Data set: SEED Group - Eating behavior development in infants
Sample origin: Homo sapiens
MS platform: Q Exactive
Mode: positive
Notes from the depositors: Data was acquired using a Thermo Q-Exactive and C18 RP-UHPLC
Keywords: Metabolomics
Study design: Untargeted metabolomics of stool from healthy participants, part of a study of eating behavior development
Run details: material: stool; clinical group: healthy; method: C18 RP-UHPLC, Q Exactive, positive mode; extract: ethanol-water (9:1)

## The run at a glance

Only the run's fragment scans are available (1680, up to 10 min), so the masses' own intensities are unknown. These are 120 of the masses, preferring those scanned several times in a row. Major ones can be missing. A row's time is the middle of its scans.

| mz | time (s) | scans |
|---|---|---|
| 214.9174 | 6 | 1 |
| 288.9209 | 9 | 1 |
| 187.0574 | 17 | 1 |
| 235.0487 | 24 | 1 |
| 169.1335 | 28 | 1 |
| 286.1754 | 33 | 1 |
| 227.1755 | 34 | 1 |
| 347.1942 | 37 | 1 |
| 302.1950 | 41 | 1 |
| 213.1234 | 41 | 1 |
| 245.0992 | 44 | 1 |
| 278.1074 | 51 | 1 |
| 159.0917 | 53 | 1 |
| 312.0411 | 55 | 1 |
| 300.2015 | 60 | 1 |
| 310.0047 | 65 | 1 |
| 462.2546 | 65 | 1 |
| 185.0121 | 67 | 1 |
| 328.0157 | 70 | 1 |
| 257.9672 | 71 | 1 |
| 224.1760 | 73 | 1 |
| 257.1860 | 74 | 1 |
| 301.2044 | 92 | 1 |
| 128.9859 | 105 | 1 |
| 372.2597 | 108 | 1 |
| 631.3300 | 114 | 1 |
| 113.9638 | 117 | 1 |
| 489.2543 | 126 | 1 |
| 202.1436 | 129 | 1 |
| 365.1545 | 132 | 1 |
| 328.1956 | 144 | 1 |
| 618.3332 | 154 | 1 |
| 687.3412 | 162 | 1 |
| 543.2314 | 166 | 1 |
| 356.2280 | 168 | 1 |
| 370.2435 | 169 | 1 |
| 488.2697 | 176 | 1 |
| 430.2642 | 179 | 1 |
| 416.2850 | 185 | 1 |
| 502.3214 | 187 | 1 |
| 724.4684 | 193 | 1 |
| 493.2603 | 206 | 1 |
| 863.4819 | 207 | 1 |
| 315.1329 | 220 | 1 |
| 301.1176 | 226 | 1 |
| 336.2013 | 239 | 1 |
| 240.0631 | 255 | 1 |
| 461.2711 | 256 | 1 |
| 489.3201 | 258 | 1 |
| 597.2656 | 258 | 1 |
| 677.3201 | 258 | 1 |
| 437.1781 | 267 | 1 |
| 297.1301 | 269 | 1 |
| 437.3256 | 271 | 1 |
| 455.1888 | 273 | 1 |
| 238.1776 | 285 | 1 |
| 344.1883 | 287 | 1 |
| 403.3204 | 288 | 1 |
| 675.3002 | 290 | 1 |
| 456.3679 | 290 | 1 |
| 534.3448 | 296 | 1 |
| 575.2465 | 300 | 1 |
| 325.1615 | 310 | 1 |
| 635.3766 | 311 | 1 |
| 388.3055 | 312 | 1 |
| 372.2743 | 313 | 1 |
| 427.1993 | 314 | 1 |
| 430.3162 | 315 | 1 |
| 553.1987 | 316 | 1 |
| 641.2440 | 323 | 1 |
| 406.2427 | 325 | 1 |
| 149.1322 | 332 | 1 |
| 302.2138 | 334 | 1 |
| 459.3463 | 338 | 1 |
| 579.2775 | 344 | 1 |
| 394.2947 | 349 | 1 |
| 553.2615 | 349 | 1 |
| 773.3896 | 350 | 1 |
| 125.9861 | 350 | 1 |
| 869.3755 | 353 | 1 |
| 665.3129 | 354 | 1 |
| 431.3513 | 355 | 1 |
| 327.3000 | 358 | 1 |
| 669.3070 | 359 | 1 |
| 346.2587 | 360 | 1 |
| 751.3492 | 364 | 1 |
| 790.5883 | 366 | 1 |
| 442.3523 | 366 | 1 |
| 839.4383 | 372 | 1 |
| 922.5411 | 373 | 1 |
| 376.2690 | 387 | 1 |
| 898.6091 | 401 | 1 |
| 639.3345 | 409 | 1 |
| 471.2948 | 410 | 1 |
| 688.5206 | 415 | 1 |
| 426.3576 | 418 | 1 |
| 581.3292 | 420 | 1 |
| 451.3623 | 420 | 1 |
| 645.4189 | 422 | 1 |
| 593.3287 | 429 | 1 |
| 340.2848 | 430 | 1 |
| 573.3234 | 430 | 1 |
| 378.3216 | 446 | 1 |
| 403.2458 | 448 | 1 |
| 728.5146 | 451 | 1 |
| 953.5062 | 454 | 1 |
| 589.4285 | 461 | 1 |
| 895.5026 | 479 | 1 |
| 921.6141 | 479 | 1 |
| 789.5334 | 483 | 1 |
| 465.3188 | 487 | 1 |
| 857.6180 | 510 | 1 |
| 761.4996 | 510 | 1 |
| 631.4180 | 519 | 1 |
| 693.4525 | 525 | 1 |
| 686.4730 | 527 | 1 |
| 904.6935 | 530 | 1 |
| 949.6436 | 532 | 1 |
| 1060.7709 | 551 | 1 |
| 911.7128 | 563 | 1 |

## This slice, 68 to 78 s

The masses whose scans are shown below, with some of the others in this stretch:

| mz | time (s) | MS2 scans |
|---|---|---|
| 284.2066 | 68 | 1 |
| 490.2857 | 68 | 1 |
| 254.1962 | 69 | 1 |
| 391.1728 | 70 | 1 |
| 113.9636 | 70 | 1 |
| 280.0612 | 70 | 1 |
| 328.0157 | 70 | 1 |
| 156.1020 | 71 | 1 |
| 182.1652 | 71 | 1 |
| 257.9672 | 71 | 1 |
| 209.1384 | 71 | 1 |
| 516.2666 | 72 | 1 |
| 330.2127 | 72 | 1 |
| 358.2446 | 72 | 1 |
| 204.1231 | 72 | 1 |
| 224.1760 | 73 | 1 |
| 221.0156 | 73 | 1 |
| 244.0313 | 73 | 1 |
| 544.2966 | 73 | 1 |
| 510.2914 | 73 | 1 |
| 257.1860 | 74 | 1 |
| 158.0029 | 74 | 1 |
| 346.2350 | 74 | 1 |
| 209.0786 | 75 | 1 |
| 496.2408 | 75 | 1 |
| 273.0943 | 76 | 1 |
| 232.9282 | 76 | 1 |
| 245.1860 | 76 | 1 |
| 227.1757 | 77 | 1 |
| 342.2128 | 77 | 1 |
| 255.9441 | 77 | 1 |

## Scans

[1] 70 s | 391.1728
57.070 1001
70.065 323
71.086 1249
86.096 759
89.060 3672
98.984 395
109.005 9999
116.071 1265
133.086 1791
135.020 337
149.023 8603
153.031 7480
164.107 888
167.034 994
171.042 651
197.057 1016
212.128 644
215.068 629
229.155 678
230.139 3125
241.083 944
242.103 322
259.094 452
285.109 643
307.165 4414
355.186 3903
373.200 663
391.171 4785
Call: Fragments with one fitting formula: 164.107 C10H14NO+, 116.071 C5H10NO2+, 89.060 C4H9O2+, 86.096 C5H12N+, 71.086 C5H11+, 57.070 C4H9+.

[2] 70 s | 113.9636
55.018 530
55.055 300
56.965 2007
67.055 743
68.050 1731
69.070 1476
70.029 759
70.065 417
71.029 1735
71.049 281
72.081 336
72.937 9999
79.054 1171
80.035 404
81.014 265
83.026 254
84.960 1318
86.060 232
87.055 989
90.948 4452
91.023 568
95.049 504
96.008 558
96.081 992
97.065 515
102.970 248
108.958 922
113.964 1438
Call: Probably not a sample metabolite as such: iron adduct ion, FeC2H4NO+.

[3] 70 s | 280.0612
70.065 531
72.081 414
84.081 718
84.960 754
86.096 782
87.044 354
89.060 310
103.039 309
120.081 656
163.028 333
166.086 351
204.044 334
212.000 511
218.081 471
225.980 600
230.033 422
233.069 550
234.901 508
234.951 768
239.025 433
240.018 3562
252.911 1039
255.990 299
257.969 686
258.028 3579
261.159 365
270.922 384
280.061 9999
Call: Fragments with one fitting formula: 103.039 C4H7O3+, 89.060 C4H9O2+, 87.044 C4H7O2+, 86.096 C5H12N+, 84.081 C5H10N+, 72.081 C4H10N+, 70.065 C4H8N+.

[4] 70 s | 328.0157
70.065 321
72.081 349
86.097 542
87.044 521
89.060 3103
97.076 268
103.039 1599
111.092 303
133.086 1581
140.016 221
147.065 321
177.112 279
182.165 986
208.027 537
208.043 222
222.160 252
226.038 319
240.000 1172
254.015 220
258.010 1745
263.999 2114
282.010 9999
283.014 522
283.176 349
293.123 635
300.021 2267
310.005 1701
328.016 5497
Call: Precursor loses H2O to 310.005, CO to 300.021, CH2O2 to 282.010, CH2O2 + H2O to 263.999. Fragments with one fitting formula: 103.039 C4H7O3+, 89.060 C4H9O2+, 87.044 C4H7O2+, 86.097 C5H12N+.

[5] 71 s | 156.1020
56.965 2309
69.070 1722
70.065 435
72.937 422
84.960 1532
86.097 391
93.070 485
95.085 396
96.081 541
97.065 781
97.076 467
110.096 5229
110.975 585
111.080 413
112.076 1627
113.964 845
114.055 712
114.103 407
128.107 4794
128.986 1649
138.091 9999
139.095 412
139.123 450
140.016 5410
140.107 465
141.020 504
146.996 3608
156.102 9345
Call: Ion formula C8H14NO2+; adduct and structure open.
Assigned peaks: 69.070 C5H9+ (C3H5NO2 lost); 70.065 C4H8N+ (C4H6O2 lost); 93.070 C7H9+ (CH5NO2 lost); 96.081 C6H10N+ (C2H4O2 lost); 97.065 C6H9O+ (C2H5NO lost); 110.096 C7H12N+ (CH2O2 lost); 111.080 C7H11O+ (CH3NO lost); 112.076 C6H10NO+ (C2H4O lost); 114.055 C5H8NO2+ (C3H6 lost); 128.107 C7H14NO+ (CO lost); 138.091 C8H12NO+ (H2O lost); 156.102 precursor

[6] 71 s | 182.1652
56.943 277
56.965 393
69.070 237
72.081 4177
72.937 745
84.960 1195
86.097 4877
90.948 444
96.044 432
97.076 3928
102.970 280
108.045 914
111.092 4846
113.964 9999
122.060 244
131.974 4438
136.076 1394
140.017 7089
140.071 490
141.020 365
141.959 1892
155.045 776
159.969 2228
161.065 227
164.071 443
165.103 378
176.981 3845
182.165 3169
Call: Ion formula probably C10H20N3+. This spectrum alone may not be enough to confirm it. Much of the strong signal is not assigned to this ion.

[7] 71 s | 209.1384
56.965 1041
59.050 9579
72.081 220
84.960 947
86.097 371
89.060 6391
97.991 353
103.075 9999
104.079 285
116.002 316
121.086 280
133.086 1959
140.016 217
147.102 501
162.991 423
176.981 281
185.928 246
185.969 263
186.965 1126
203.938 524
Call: [M+H]+ of C9H20O5, probably COCCOCCOCCOCCO. Class: Organooxygen compounds.
Candidates for C9H20O5 [M+H]+, with the chance of each: 81% COCCOCCOCCOCCO; 19% other
Assigned peaks: 59.050 C3H7O+ (C6H14O4 lost); 89.060 C4H9O2+ (C5H12O3 lost); 103.075 C5H11O2+ from *CCOCCOC; 147.102 C7H15O3+ from *CCOCCOCCOC

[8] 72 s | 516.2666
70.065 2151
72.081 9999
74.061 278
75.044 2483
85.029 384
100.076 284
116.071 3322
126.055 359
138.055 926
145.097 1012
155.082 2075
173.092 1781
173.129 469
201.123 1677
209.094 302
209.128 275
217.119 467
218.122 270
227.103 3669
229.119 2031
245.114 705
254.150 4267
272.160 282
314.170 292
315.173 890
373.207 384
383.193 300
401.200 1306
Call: Fragments with one fitting formula: 155.082 C7H11N2O2+, 145.097 C6H13N2O2+, 138.055 C7H8NO2+, 116.071 C5H10NO2+, 75.044 C3H7O2+, 72.081 C4H10N+, 70.065 C4H8N+.

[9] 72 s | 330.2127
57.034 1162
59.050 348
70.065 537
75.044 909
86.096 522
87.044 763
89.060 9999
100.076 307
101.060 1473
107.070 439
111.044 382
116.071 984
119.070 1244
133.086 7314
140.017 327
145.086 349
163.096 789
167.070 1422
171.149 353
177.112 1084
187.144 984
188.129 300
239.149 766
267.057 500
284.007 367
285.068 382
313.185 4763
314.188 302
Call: Ion C13H32NO8+, likely [M+NH4]+ of C13H28O8; structure open. Class: Glycerolipids.
Candidates for C13H28O8 [M+NH4]+, with the chance of each: 7% OCCOCCOCCOCC(O)COCCOCCO (in silico); 4% OCCOCCOCCOCCOCC(O)COCCO (in silico); 3% pentaerythritol ethoxylate (3/4 EO/OH), OCCOCC(COCCO)(COCCO)COCCO; 86% other
Assigned peaks: 57.034 C3H5O+; 75.044 C3H7O2+; 87.044 C4H7O2+; 89.060 C4H9O2+; 101.060 C5H9O2+; 107.070 C4H11O3+; 119.070 C5H11O3+; 163.096 C7H15O4+; 167.070 C9H11O3+; 177.112 C8H17O4+; 239.149 C10H23O6+ (C3H9NO2 lost); 313.185 C13H29O8+ (NH3 lost)

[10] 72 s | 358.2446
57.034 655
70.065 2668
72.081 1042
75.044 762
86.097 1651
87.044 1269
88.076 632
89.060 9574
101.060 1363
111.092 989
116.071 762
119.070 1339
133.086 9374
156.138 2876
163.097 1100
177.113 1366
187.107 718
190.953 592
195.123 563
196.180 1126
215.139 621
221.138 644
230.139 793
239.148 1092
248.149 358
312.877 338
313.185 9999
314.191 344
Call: Ion formula probably C15H36NO8+. A better scan would help confirm this.
Assigned peaks: 57.034 C3H5O+; 75.044 C3H7O2+; 87.044 C4H7O2+; 89.060 C4H9O2+; 101.060 C5H9O2+; 119.070 C5H11O3+; 156.138 C9H18NO+; 163.097 C7H15O4+; 177.113 C8H17O4+; 195.123 C8H19O5+ (C7H17NO3 lost); 239.148 C10H23O6+ (C5H13NO2 lost); 313.185 C13H29O8+ (C2H7N lost)

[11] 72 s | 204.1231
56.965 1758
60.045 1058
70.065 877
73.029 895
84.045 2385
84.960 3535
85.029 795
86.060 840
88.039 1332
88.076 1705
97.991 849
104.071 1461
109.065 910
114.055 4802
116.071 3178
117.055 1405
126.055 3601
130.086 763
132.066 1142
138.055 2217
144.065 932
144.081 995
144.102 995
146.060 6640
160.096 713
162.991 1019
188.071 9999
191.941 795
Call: Ion formula probably C9H18NO4+.
Assigned peaks: 60.045 C2H6NO+ (C7H12O3 lost); 70.065 C4H8N+ (C5H10O4 lost); 73.029 C3H5O2+ (C6H13NO2 lost); 84.045 C4H6NO+ (C5H12O3 lost); 85.029 C4H5O2+ (C5H13NO2 lost); 86.060 C4H8NO+ (C5H10O3 lost); 88.039 C3H6NO2+ (C6H12O2 lost); 88.076 C4H10NO+ (C5H8O3 lost); 104.071 C4H10NO2+ (C5H8O2 lost); 109.065 C7H9O+; 114.055 C5H8NO2+ (C4H10O2 lost); 116.071 C5H10NO2+ (C4H8O2 lost); 117.055 C5H9O3+ (C4H9NO lost); 126.055 C6H8NO2+; 130.086 C6H12NO2+ (C3H6O2 lost); 132.066 C5H10NO3+ (C4H8O lost); 138.055 C7H8NO2+; 144.065 C6H10NO3+ (C3H8O lost); 144.102 C7H14NO2+ (C2H4O2 lost); 160.096 C7H14NO3+ (C2H4O lost)

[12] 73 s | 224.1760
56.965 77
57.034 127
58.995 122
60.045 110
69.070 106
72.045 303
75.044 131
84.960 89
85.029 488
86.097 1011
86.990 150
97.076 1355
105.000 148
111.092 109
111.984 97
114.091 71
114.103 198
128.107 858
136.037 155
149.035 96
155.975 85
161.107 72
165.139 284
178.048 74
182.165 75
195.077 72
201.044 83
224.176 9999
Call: Ion formula probably C12H22N3O+. A better scan would help confirm this.
Assigned peaks: 57.034 C3H5O+ (C9H17N3 lost); 60.045 C2H6NO+ (C10H16N2 lost); 69.070 C5H9+ (C7H13N3O lost); 72.045 C3H6NO+ (C9H16N2 lost); 86.097 C5H12N+ (C7H10N2O lost); 97.076 C5H9N2+ (C7H13NO lost); 111.092 C6H11N2+ (C6H11NO lost); 114.091 C6H12NO+ (C6H10N2 lost); 114.103 C5H12N3+ (C7H10O lost); 128.107 C7H14NO+ (C5H8N2 lost); 161.107 C10H13N2+; 165.139 C10H17N2+ (C2H5NO lost); 182.165 C10H20N3+ (C2H2O lost); 224.176 precursor

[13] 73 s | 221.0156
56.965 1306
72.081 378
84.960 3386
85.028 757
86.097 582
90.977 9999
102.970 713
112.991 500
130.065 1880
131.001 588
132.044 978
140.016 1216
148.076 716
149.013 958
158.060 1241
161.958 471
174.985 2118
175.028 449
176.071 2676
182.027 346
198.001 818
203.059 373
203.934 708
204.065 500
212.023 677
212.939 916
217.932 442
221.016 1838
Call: Probably not a sample metabolite as such: calcium adduct ion, CaC6H13O4S+.

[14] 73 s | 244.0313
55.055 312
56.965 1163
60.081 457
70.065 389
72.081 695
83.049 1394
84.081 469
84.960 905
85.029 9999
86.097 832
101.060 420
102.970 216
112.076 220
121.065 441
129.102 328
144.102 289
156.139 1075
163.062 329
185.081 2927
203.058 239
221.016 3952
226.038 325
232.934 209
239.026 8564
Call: Fragments with one fitting formula: 85.029 C4H5O2+.

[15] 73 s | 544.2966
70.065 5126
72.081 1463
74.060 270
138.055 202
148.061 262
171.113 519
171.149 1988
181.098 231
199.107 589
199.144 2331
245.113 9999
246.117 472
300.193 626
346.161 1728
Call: Ion C24H42N5O9+, likely [M+H]+ of C24H41N5O9; structure open.
Candidates for C24H41N5O9 [M+H]+, with the chance of each: 16% CC(C)C(N)C(=O)NC(C(=O)NC(C(=O)N1CCCC1C(=O)NC(CCC(=O)O)C(=O)O)C(C)O)C(C)C (in silico); 84% other
Assigned peaks: 70.065 C4H8N+; 72.081 C4H10N+; 171.113 C8H15N2O2+; 171.149 C9H19N2O+; 199.107 C9H15N2O3+; 199.144 C10H19N2O2+; 245.113 C10H17N2O5+; 346.161 C14H24N3O7+ (C10H18N2O2 lost)

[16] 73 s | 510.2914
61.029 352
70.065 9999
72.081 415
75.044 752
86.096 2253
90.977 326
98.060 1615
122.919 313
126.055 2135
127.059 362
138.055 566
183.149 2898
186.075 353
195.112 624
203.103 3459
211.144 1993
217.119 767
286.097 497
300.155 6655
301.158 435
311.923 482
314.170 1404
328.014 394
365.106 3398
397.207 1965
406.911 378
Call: Ion C24H40N5O7+, likely [M+H]+ of C24H39N5O7; structure open. Class: Polypeptides.
Assigned peaks: 70.065 C4H8N+; 72.081 C4H10N+; 75.044 C3H7O2+; 86.096 C5H12N+; 98.060 C5H8NO+; 126.055 C6H8NO2+; 138.055 C7H8NO2+; 183.149 C10H19N2O+; 195.112 C10H15N2O2+; 203.103 C8H15N2O4+; 211.144 C11H19N2O2+; 217.119 C9H17N2O4+; 300.155 C13H22N3O5+; 314.170 C14H24N3O5+ (C10H16N2O2 lost); 397.207 C18H29N4O6+ (C6H11NO lost)

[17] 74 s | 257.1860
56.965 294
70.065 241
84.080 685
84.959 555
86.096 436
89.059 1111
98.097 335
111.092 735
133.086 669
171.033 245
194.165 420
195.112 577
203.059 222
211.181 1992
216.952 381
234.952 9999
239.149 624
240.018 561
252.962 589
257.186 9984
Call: Precursor loses CH2O2 to 211.181. Fragments with one fitting formula: 111.092 C6H11N2+, 84.080 C5H10N+.

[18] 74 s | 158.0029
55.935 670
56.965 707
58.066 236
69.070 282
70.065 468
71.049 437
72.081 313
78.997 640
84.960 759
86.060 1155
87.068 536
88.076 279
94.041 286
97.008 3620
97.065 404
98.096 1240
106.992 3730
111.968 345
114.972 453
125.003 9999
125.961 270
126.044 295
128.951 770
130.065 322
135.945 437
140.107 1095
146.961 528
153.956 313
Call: No annotation.

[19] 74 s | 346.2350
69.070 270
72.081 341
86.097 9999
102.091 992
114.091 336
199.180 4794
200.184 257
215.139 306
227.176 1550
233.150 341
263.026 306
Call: Tentatively Leu-Leu-Thr, CC(C)CC(N)C(=O)NC(CC(C)C)C(=O)NC(C(=O)O)C(C)O or a related isomer (C16H31N3O5, [M+H]+). Class: Polypeptides.
Assigned peaks: 86.097 C5H12N+; 102.091 C5H12NO+; 199.180 C11H23N2O+ (C5H9NO4 lost); 227.176 C12H23N2O2+ (C4H9NO3 lost)

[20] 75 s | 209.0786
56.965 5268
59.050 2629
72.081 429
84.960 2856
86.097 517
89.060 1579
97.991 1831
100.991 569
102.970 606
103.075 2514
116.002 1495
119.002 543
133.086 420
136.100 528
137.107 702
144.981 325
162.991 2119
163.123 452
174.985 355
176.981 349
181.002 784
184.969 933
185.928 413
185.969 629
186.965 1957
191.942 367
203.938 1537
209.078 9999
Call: Ion formula probably C9H14NaO4+. Another ion of the same compound would help confirm this.

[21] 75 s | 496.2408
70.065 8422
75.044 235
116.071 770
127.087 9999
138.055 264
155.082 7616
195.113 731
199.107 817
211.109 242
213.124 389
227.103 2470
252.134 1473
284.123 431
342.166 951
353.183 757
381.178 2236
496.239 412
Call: Ion C22H34N5O8+, likely [M+H]+ of C22H33N5O8; structure open.
Candidates for C22H33N5O8 [M+H]+, with the chance of each: 20% NCC(=O)N1CCCC1C(=O)N1CCCC1C(=O)NC(CCC(=O)O)C(=O)N1CCCC1C(=O)O (in silico); 80% other
Assigned peaks: 70.065 C4H8N+; 116.071 C5H10NO2+; 127.087 C6H11N2O+; 155.082 C7H11N2O2+; 195.113 C10H15N2O2+; 199.107 C9H15N2O3+; 227.103 C10H15N2O4+; 252.134 C12H18N3O3+; 284.123 C12H18N3O5+; 342.166 C15H24N3O6+ (C7H10N2O2 lost); 496.239 precursor

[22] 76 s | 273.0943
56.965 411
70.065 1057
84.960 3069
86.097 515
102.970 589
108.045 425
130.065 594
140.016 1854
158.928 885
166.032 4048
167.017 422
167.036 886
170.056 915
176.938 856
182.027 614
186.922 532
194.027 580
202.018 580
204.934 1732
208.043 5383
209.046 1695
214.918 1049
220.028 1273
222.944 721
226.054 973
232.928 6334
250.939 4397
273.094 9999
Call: Likely inorganic or metal-containing ion. A better scan would help confirm this.

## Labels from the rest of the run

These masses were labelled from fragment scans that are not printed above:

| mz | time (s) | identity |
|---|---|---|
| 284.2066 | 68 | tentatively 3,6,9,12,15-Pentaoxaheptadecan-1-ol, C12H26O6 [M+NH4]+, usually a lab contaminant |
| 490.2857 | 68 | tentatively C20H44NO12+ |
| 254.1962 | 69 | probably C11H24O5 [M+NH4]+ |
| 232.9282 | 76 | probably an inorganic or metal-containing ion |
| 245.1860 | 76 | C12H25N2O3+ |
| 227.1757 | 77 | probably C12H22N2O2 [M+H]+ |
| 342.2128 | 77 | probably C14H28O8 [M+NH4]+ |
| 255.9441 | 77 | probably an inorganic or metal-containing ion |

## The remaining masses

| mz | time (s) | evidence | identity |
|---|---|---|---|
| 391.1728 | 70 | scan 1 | no label |
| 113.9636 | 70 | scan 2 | probably an iron adduct ion |
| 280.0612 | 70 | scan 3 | no label |
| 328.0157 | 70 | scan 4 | no label |
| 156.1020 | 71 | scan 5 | C8H14NO2+ |
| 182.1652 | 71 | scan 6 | tentatively C10H20N3+ (the spectrum may be mixed) |
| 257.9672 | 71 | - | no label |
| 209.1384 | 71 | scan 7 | likely COCCOCCOCCOCCO, C9H20O5 [M+H]+, usually a lab contaminant |
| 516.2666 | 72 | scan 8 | no label |
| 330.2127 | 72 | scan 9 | probably C13H28O8 [M+NH4]+ |
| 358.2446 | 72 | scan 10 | tentatively C15H36NO8+ |
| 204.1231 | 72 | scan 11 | tentatively C9H18NO4+ |
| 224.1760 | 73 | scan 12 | tentatively C12H22N3O+ |
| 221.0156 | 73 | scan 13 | probably a calcium adduct ion |
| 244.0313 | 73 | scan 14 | no label |
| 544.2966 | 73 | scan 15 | probably C24H41N5O9 [M+H]+ |
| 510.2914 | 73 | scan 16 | probably C24H39N5O7 [M+H]+ |
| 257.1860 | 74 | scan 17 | no label |
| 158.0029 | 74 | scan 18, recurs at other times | no label (perhaps background, or a peak's tail) |
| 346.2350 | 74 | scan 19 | tentatively Leu-Leu-Thr or an isomer, C16H31N3O5 [M+H]+ |
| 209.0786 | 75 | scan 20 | tentatively C9H14NaO4+ |
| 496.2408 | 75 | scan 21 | probably C22H33N5O8 [M+H]+ |
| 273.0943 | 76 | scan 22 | probably an inorganic or metal-containing ion |